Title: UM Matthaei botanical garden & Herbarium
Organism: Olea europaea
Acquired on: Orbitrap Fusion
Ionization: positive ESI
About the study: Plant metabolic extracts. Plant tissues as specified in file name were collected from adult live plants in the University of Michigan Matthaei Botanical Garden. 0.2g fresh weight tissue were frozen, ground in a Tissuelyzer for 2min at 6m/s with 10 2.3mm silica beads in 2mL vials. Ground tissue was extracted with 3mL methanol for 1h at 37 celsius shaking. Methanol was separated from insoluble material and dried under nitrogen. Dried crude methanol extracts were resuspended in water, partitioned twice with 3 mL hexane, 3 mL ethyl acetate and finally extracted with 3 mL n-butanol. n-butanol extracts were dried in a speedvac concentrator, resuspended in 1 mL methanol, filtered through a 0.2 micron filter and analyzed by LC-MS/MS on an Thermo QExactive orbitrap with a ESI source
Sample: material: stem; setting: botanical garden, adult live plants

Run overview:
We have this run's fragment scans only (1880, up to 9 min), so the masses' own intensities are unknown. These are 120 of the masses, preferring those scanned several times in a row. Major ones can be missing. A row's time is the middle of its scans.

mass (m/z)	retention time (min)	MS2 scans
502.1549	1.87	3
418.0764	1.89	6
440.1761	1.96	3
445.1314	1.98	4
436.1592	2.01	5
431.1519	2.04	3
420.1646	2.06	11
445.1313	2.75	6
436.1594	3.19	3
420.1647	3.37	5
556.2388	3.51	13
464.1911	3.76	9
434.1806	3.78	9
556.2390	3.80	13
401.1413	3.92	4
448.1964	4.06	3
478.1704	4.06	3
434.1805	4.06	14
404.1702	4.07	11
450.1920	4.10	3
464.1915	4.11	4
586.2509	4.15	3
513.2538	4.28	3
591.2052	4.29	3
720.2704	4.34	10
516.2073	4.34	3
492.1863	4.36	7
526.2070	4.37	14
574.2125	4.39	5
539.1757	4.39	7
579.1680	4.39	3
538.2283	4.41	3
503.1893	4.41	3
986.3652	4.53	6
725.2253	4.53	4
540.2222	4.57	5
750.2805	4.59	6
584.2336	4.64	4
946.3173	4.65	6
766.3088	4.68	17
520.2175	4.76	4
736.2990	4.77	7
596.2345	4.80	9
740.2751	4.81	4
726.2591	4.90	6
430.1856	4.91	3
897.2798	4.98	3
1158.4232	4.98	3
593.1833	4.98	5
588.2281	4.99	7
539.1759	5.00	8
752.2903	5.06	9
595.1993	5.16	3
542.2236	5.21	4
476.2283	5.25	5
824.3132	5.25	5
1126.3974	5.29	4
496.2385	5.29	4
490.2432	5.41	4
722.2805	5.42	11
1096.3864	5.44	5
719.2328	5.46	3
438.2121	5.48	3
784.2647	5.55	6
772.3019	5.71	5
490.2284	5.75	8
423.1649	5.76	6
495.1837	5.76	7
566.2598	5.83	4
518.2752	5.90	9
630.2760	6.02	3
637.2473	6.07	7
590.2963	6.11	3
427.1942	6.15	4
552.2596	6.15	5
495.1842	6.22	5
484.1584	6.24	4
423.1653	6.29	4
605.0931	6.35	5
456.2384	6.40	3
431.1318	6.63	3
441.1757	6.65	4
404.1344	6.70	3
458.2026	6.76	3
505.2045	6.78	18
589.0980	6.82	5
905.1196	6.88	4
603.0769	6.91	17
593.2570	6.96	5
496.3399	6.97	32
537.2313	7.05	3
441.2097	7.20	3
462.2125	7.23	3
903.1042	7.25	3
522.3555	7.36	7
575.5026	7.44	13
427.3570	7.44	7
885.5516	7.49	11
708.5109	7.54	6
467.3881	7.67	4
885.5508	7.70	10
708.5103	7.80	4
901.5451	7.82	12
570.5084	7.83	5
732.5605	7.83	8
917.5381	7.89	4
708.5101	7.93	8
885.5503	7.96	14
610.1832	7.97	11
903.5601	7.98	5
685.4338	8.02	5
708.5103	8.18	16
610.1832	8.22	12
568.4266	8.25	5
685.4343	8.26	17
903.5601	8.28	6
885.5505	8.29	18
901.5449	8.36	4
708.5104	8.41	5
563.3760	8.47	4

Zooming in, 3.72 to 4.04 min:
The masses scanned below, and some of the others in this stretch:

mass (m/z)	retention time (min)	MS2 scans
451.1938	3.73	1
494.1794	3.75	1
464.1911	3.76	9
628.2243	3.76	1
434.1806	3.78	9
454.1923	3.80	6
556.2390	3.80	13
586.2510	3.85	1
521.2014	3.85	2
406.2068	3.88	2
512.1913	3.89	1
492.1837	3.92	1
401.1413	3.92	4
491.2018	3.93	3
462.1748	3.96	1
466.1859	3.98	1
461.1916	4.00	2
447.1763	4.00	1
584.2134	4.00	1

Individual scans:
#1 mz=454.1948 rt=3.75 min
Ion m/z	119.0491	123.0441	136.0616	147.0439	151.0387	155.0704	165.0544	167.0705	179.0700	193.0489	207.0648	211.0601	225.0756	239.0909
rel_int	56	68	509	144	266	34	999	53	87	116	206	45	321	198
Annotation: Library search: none. No formula scored well. Small ions: 167.0705 C9H11O3+, 136.0616 C5H6N5+, 123.0441 C7H7O2+. Possible markers: 136.0616 (protonated adenine).

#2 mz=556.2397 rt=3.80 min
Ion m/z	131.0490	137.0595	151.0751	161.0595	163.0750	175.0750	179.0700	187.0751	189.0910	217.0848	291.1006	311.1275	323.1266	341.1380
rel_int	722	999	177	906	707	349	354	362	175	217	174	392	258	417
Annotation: Tentatively COc1cc(C(OC2OC(CO)C(O)C(O)C2O)C(CO)Oc2ccc(C=CCO)cc2OC)ccc1O or a related isomer (C26H34O12, [M+NH4]+).
Fragment ions:
- 291.1006 = C19H15O3+
- 217.0848 = C13H13O3+
- 189.0910 = C12H13O2+
- 187.0751 = C12H11O2+
- 179.0700 = C10H11O3+
- 175.0750 = C11H11O2+
- 163.0750 = C10H11O2+
- 161.0595 = C10H9O2+
- 151.0751 = C9H11O2+
- 137.0595 = C8H9O2+
- 131.0490 = C9H7O+

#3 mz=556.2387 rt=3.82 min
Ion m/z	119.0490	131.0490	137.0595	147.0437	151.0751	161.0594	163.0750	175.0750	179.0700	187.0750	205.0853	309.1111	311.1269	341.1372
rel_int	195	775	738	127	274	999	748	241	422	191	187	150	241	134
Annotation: Tentatively COc1cc(C(OC2OC(CO)C(O)C(O)C2O)C(CO)Oc2ccc(C=CCO)cc2OC)ccc1O or a related isomer (C26H34O12, [M+NH4]+).
Fragment ions:
- 205.0853 = C12H13O3+
- 187.0750 = C12H11O2+
- 179.0700 = C10H11O3+
- 175.0750 = C11H11O2+
- 163.0750 = C10H11O2+
- 161.0594 = C10H9O2+
- 151.0751 = C9H11O2+
- 147.0437 = C9H7O2+
- 137.0595 = C8H9O2+
- 131.0490 = C9H7O+
- 119.0490 = C8H7O+

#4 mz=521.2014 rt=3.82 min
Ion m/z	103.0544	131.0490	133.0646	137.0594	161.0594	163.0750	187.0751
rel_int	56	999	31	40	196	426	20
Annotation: Comes out with scan 2, and together they fit one molecule, C26H34O12, as [M+NH4]+ there and [M+H-H2O]+ here. So this ion is probably C26H33O11+.
Fragment ions:
- 163.0750 = C10H11O2+
- 161.0594 = C10H9O2+
- 131.0490 = C9H7O+
- 103.0544 = C8H7+

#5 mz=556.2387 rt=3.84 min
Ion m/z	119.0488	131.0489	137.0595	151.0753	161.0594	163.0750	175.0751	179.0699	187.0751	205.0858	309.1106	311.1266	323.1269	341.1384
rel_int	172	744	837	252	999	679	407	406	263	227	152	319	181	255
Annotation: Tentatively COc1cc(C(OC2OC(CO)C(O)C(O)C2O)C(CO)Oc2ccc(C=CCO)cc2OC)ccc1O or a related isomer (C26H34O12, [M+NH4]+).
Fragment ions:
- 205.0858 = C12H13O3+
- 187.0751 = C12H11O2+
- 179.0699 = C10H11O3+
- 175.0751 = C11H11O2+
- 163.0750 = C10H11O2+
- 161.0594 = C10H9O2+
- 151.0753 = C9H11O2+
- 137.0595 = C8H9O2+
- 131.0489 = C9H7O+
- 119.0488 = C8H7O+

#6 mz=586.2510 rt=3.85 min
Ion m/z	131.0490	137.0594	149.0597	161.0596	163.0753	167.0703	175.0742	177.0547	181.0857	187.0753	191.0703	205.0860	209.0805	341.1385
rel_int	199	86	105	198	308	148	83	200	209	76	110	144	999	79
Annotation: Tentatively Citrusin B, COc1cc(C(O)C(CO)Oc2c(OC)cc(C=CCO)cc2OC)ccc1OC1OC(CO)C(O)C(O)C1O or a related isomer (C27H36O13, [M+NH4]+).
Chance of each structure for C27H36O13 [M+NH4]+:
- Citrusin B, COc1cc(C(O)C(CO)Oc2c(OC)cc(C=CCO)cc2OC)ccc1OC1OC(CO)C(O)C(O)C1O: 24%
- COc1cc(C=CCO)ccc1OC(CO)C(OC1OC(CO)C(O)C(O)C1O)c1cc(OC)c(O)c(OC)c1: 16%
- Guaiacylglycerol beta-sinapyl ether 7-O-glucoside, COc1cc(C(OC2OC(CO)C(O)C(O)C2O)C(CO)Oc2c(OC)cc(C=CCO)cc2OC)ccc1O: 11%
- COc1cc(C(O)C(COC2OC(CO)C(O)C(O)C2O)Oc2c(OC)cc(C=CCO)cc2OC)ccc1O: 4%
- none of these: 45%
Fragment ions:
- 209.0805 = C11H13O4+
- 205.0860 = C12H13O3+
- 191.0703 = C11H11O3+
- 187.0753 = C12H11O2+
- 181.0857 = C10H13O3+
- 177.0547 = C10H9O3+
- 175.0742 = C11H11O2+
- 167.0703 = C9H11O3+
- 163.0753 = C10H11O2+
- 161.0596 = C10H9O2+
- 149.0597 = C9H9O2+
- 137.0594 = C8H9O2+
- 131.0490 = C9H7O+

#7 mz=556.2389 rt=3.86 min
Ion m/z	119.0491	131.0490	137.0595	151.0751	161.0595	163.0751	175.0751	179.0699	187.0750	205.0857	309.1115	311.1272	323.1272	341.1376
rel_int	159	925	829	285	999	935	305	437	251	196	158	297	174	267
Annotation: Tentatively COc1cc(C(OC2OC(CO)C(O)C(O)C2O)C(CO)Oc2ccc(C=CCO)cc2OC)ccc1O or a related isomer (C26H34O12, [M+NH4]+).
Fragment ions:
- 205.0857 = C12H13O3+
- 187.0750 = C12H11O2+
- 179.0699 = C10H11O3+
- 175.0751 = C11H11O2+
- 163.0751 = C10H11O2+
- 161.0595 = C10H9O2+
- 151.0751 = C9H11O2+
- 137.0595 = C8H9O2+
- 131.0490 = C9H7O+
- 119.0491 = C8H7O+

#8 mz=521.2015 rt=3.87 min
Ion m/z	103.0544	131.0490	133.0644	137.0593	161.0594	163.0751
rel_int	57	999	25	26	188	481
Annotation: Elutes with scan 2, and the two masses fit one molecule, C26H34O12, as [M+NH4]+ there and [M+H-H2O]+ here. The ion is then C26H33O11+.
Fragment ions:
- 163.0751 = C10H11O2+
- 161.0594 = C10H9O2+
- 131.0490 = C9H7O+
- 103.0544 = C8H7+

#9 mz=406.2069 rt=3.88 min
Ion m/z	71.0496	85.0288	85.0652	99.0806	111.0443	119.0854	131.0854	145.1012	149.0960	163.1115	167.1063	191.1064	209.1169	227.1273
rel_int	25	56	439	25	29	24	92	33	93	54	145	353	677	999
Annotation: Neutral formula C18H28O9 ([M+NH4]+); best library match 12:4+3O fatty acyl hexoside, SMILES O=C(O)CC1CCC(=O)C1CC=CCCOC1OC(CO)C(O)C(O)C1O. A positional isomer or stereoisomer could give the same spectrum. (Lipids and lipid-like molecules / Fatty Acyls).
Fragment ions:
- 227.1273 = C12H19O4+ loss of C6H13NO5
- 209.1169 = C12H17O3+ loss of C6H15NO6
- 191.1064 = C12H15O2+
- 167.1063 = C10H15O2+
- 163.1115 = C11H15O+
- 149.0960 = C10H13O+
- 145.1012 = C11H13+
- 131.0854 = C10H11+
- 111.0443 = C6H7O2+
- 99.0806 = C6H11O+
- 85.0652 = C5H9O+
- 85.0288 = C4H5O2+
- 71.0496 = C4H7O+

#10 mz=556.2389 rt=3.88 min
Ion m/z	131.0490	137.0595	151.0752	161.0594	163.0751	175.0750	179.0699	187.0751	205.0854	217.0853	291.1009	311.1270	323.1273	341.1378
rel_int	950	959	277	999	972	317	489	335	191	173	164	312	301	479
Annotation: Tentatively COc1cc(C(OC2OC(CO)C(O)C(O)C2O)C(CO)Oc2ccc(C=CCO)cc2OC)ccc1O or a related isomer (C26H34O12, [M+NH4]+).
Fragment ions:
- 291.1009 = C19H15O3+
- 217.0853 = C13H13O3+
- 205.0854 = C12H13O3+
- 187.0751 = C12H11O2+
- 179.0699 = C10H11O3+
- 175.0750 = C11H11O2+
- 163.0751 = C10H11O2+
- 161.0594 = C10H9O2+
- 151.0752 = C9H11O2+
- 137.0595 = C8H9O2+
- 131.0490 = C9H7O+

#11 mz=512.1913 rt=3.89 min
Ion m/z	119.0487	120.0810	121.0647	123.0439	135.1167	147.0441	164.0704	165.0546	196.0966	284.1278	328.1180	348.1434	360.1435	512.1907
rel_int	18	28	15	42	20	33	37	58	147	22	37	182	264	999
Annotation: Best ion formula, uncertain: C27H30NO9+.
Fragment ions:
- 512.1907 = C27H30NO9+ (precursor)
- 360.1435 = C19H22NO6+ loss of C8H8O3
- 348.1434 = C18H22NO6+ loss of C9H8O3
- 328.1180 = C18H18NO5+ loss of C9H12O4
- 284.1278 = C17H18NO3+
- 196.0966 = C10H14NO3+
- 165.0546 = C9H9O3+
- 164.0704 = C9H10NO2+
- 147.0441 = C9H7O2+
- 135.1167 = C10H15+
- 123.0439 = C7H7O2+
- 121.0647 = C8H9O+
- 120.0810 = C8H10N+
- 119.0487 = C8H7O+

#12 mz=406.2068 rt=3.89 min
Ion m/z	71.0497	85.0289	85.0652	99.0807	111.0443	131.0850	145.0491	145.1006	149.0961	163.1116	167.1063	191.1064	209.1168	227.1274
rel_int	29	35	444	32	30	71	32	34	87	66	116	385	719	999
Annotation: 12:4+3O fatty acyl hexoside, C18H28O9, [M+NH4]+, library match (level 2). SMILES O=C(O)CC1CCC(=O)C1CC=CCCOC1OC(CO)C(O)C(O)C1O Isomers are not excluded. Class: Lipids and lipid-like molecules / Fatty Acyls.
Fragment ions:
- 227.1274 = C12H19O4+ loss of C6H13NO5
- 209.1168 = C12H17O3+ loss of C6H15NO6
- 191.1064 = C12H15O2+
- 167.1063 = C10H15O2+
- 163.1116 = C11H15O+
- 149.0961 = C10H13O+
- 145.1006 = C11H13+
- 145.0491 = C6H9O4+
- 131.0850 = C10H11+
- 111.0443 = C6H7O2+
- 99.0807 = C6H11O+
- 85.0652 = C5H9O+
- 85.0289 = C4H5O2+
- 71.0497 = C4H7O+

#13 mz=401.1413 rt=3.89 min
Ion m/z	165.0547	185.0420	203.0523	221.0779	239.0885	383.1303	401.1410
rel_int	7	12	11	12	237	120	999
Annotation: Ion C16H26NaO10+, likely [M+Na]+ of C16H26O10; structure open.
Fragment ions:
- 401.1410 = C16H26NaO10+ (precursor)
- 383.1303 = C16H24NaO9+ loss of H2O
- 239.0885 = C10H16NaO5+ loss of C6H10O5
- 221.0779 = C10H14NaO4+ loss of C6H12O6
- 203.0523 = C6H12NaO6+ loss of C10H14O4
- 185.0420 = C6H10NaO5+

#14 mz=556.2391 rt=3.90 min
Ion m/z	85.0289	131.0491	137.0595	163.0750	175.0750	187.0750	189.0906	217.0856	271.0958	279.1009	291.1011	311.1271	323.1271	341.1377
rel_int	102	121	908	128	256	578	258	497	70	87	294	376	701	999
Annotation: Composition C26H38NO12+; not identified further.
Fragment ions:
- 291.1011 = C19H15O3+
- 279.1009 = C18H15O3+
- 271.0958 = C16H15O4+
- 217.0856 = C13H13O3+
- 189.0906 = C12H13O2+
- 187.0750 = C12H11O2+
- 175.0750 = C11H11O2+
- 163.0750 = C10H11O2+
- 137.0595 = C8H9O2+
- 131.0491 = C9H7O+
- 85.0289 = C4H5O2+

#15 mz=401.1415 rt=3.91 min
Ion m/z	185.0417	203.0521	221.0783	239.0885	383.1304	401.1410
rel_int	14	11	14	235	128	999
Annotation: Ion C16H26NaO10+, likely [M+Na]+ of C16H26O10; structure open.
Fragment ions:
- 401.1410 = C16H26NaO10+ (precursor)
- 383.1304 = C16H24NaO9+ loss of H2O
- 239.0885 = C10H16NaO5+ loss of C6H10O5
- 221.0783 = C10H14NaO4+ loss of C6H12O6
- 203.0521 = C6H12NaO6+ loss of C10H14O4
- 185.0417 = C6H10NaO5+

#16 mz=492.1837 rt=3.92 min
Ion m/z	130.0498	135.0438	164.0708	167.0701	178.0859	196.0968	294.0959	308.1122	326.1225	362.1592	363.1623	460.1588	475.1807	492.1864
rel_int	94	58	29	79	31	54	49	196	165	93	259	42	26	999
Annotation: Best ion formula, uncertain: C24H30NO10+. A better scan would help confirm this.
Fragment ions:
- 492.1864 = C24H30NO10+ (precursor)
- 460.1588 = C23H26NO9+ loss of CH4O
- 362.1592 = C19H24NO6+ loss of C5H6O4
- 326.1225 = C15H20NO7+ loss of C9H10O3
- 308.1122 = C15H18NO6+ loss of C9H12O4
- 294.0959 = C14H16NO6+ loss of C10H14O4
- 196.0968 = C10H14NO3+
- 178.0859 = C10H12NO2+
- 167.0701 = C9H11O3+
- 164.0708 = C9H10NO2+
- 135.0438 = C8H7O2+
- 130.0498 = C5H8NO3+

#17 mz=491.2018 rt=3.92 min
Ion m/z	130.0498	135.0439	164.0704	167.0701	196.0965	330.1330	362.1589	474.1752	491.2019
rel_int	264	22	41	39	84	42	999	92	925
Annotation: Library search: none. Candidate ion formulas, none certain: C24H31N2O9+, score 0.89. The first would be C24H27NO9 as [M+NH4]+. Assuming C24H31N2O9+: fragments: 474.1752 C24H28NO9+, 362.1589 C19H24NO6+, 330.1330 C18H20NO5+, 196.0965 C10H14NO3+, 164.0704 C9H10NO2+, 130.0498 C5H8NO3+. Neutral losses: C5H7NO3 to 362.1589.

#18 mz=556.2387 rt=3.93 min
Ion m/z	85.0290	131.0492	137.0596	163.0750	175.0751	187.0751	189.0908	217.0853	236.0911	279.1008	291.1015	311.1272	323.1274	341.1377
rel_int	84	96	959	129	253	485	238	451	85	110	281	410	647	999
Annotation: Composition C26H38NO12+; not identified further. Likely class: Lignan glycosides.
Fragment ions:
- 291.1015 = C19H15O3+
- 279.1008 = C18H15O3+
- 236.0911 = C12H14NO4+
- 217.0853 = C13H13O3+
- 189.0908 = C12H13O2+
- 187.0751 = C12H11O2+
- 175.0751 = C11H11O2+
- 163.0750 = C10H11O2+
- 137.0596 = C8H9O2+
- 131.0492 = C9H7O+
- 85.0290 = C4H5O2+

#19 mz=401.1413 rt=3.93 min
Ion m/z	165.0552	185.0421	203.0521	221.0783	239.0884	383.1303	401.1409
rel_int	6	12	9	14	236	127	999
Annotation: Ion C16H26NaO10+, likely [M+Na]+ of C16H26O10; structure open.
Fragment ions:
- 401.1409 = C16H26NaO10+ (precursor)
- 383.1303 = C16H24NaO9+ loss of H2O
- 239.0884 = C10H16NaO5+ loss of C6H10O5
- 221.0783 = C10H14NaO4+ loss of C6H12O6
- 185.0421 = C6H10NaO5+

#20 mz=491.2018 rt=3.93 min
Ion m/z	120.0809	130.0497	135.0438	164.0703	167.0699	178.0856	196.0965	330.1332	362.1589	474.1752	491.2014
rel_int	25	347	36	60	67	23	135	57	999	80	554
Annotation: Ion C24H31N2O9+; neutral C24H27NO9, RDBE 12; structure open.
Fragment ions:
- 491.2014 = C24H31N2O9+ (precursor)
- 474.1752 = C24H28NO9+ loss of NH3
- 362.1589 = C19H24NO6+ loss of C5H7NO3
- 330.1332 = C18H20NO5+ loss of C6H11NO4
- 196.0965 = C10H14NO3+
- 167.0699 = C9H11O3+
- 164.0703 = C9H10NO2+
- 130.0497 = C5H8NO3+

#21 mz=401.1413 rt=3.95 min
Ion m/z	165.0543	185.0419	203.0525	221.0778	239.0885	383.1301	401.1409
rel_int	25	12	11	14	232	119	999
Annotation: Ion C16H26NaO10+, likely [M+Na]+ of C16H26O10; structure open.
Fragment ions:
- 401.1409 = C16H26NaO10+ (precursor)
- 383.1301 = C16H24NaO9+ loss of H2O
- 239.0885 = C10H16NaO5+ loss of C6H10O5
- 221.0778 = C10H14NaO4+ loss of C6H12O6
- 203.0525 = C6H12NaO6+ loss of C10H14O4
- 185.0419 = C6H10NaO5+
- 165.0543 = C9H9O3+

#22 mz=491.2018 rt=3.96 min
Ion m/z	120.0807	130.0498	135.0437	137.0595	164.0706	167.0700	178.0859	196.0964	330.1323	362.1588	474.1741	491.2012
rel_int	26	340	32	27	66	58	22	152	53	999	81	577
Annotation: C24H31N2O9+ fits the precursor's mass; [M+NH4]+ of C24H27NO9. Structure not assigned.
Fragment ions:
- 491.2012 = C24H31N2O9+ (precursor)
- 474.1741 = C24H28NO9+ loss of NH3
- 362.1588 = C19H24NO6+ loss of C5H7NO3
- 330.1323 = C18H20NO5+ loss of C6H11NO4
- 196.0964 = C10H14NO3+
- 167.0700 = C9H11O3+
- 164.0706 = C9H10NO2+
- 130.0498 = C5H8NO3+

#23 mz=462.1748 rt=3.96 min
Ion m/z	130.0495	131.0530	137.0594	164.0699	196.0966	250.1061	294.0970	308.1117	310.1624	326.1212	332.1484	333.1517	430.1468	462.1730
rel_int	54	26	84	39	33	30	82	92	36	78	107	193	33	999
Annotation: Ion C23H28NO9+, likely [M+H]+ of C23H27NO9; structure open. Likely class: Cinnamic acids and derivatives. A better scan would help confirm this.
Fragment ions:
- 462.1730 = C23H28NO9+ (precursor)
- 332.1484 = C18H22NO5+ loss of C5H6O4
- 308.1117 = C15H18NO6+ loss of C8H10O3
- 294.0970 = C14H16NO6+ loss of C9H12O3
- 250.1061 = C13H16NO4+
- 196.0966 = C10H14NO3+
- 164.0699 = C9H10NO2+
- 137.0594 = C8H9O2+
- 130.0495 = C5H8NO3+

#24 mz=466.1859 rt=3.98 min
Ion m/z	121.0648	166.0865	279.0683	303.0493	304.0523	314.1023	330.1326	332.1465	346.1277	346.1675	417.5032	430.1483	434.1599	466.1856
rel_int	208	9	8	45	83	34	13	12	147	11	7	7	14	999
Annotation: Ion C26H28NO7+, likely [M+H]+ of C26H27NO7; structure open.
Fragment ions:
- 466.1856 = C26H28NO7+ (precursor)
- 434.1599 = C25H24NO6+ loss of CH4O
- 346.1277 = C18H20NO6+ loss of C8H8O
- 330.1326 = C18H20NO5+ loss of C8H8O2
- 314.1023 = C17H16NO5+ loss of C9H12O2
- 303.0493 = C15H11O7+ loss of C11H17N
- 166.0865 = C9H12NO2+
- 121.0648 = C8H9O+

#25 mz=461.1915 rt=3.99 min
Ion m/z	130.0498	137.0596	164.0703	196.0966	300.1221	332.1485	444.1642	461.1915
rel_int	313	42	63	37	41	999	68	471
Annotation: Best ion formula, uncertain: C23H29N2O8+. A better scan would help confirm this.
Fragment ions:
- 461.1915 = C23H29N2O8+ (precursor)
- 444.1642 = C23H26NO8+ loss of NH3
- 332.1485 = C18H22NO5+ loss of C5H7NO3
- 300.1221 = C17H18NO4+ loss of C6H11NO4
- 164.0703 = C9H10NO2+
- 137.0596 = C8H9O2+
- 130.0498 = C5H8NO3+

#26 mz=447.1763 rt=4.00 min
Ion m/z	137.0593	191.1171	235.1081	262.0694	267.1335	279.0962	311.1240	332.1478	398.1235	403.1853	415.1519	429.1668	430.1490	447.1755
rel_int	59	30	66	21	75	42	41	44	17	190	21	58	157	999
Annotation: Composition C22H27N2O8+; not identified further.
Fragment ions:
- 447.1755 = C22H27N2O8+ (precursor)
- 430.1490 = C22H24NO8+ loss of NH3
- 403.1853 = C21H27N2O6+ loss of CO2
- 398.1235 = C21H20NO7+
- 332.1478 = C18H22NO5+ loss of C4H5NO3
- 311.1240 = C14H19N2O6+ loss of C8H8O2
- 279.0962 = C13H15N2O5+ loss of C9H12O3
- 267.1335 = C13H19N2O4+ loss of C9H8O4
- 235.1081 = C12H15N2O3+
- 191.1171 = C11H15N2O+
- 137.0593 = C8H9O2+

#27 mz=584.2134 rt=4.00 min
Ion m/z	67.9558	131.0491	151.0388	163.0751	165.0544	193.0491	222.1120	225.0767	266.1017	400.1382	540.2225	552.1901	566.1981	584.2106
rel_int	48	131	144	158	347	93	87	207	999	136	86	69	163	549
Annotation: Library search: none. Candidate ion formulas, none certain: C31H38NO6S2+, score 0.18.

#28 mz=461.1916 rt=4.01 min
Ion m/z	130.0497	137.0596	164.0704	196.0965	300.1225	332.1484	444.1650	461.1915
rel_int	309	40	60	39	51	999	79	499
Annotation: Best ion formula, uncertain: C23H29N2O8+. A better scan would help confirm this.
Fragment ions:
- 461.1915 = C23H29N2O8+ (precursor)
- 444.1650 = C23H26NO8+ loss of NH3
- 332.1484 = C18H22NO5+ loss of C5H7NO3
- 300.1225 = C17H18NO4+ loss of C6H11NO4
- 164.0704 = C9H10NO2+
- 137.0596 = C8H9O2+
- 130.0497 = C5H8NO3+

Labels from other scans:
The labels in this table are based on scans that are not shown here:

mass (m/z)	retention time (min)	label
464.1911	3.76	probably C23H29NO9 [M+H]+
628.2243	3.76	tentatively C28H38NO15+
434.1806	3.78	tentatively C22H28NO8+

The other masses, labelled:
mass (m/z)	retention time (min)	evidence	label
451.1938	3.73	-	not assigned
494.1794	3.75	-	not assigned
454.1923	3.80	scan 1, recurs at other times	not assigned (perhaps background, or a peak's tail)
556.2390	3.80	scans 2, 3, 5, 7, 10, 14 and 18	tentatively COc1cc(C(OC2OC(CO)C(O)C(O)C2O)C(CO)Oc2ccc(C=CCO)cc2OC)ccc1O or an isomer, C26H34O12 [M+NH4]+
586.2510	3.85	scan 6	tentatively Citrusin B or an isomer, C27H36O13 [M+NH4]+
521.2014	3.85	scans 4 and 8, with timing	probably [M+H-H2O]+ of the molecule that gives 556.2390 (C26H34O12)
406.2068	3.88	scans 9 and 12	putatively 12:4+3O fatty acyl hexoside or an isomer, C18H28O9 [M+NH4]+
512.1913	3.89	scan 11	tentatively C27H30NO9+
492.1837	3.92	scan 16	tentatively C24H30NO10+
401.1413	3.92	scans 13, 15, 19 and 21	probably C16H26O10 [M+Na]+
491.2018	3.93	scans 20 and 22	probably C24H27NO9 [M+NH4]+
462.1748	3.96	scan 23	probably C23H27NO9 [M+H]+
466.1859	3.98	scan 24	probably C26H27NO7 [M+H]+
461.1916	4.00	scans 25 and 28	tentatively C23H29N2O8+
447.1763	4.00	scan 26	C22H27N2O8+
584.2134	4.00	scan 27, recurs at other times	not assigned (perhaps background, or a peak's tail)

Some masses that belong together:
- At 3.80 min, 2 masses probably come from one molecule, tentatively COc1cc(C(OC2OC(CO)C(O)C(O)C2O)C(CO)Oc2ccc(C=CCO)cc2OC)ccc1O or an isomer (C26H34O12): 556.2390 [M+NH4]+ and 521.2014 [M+H-H2O]+.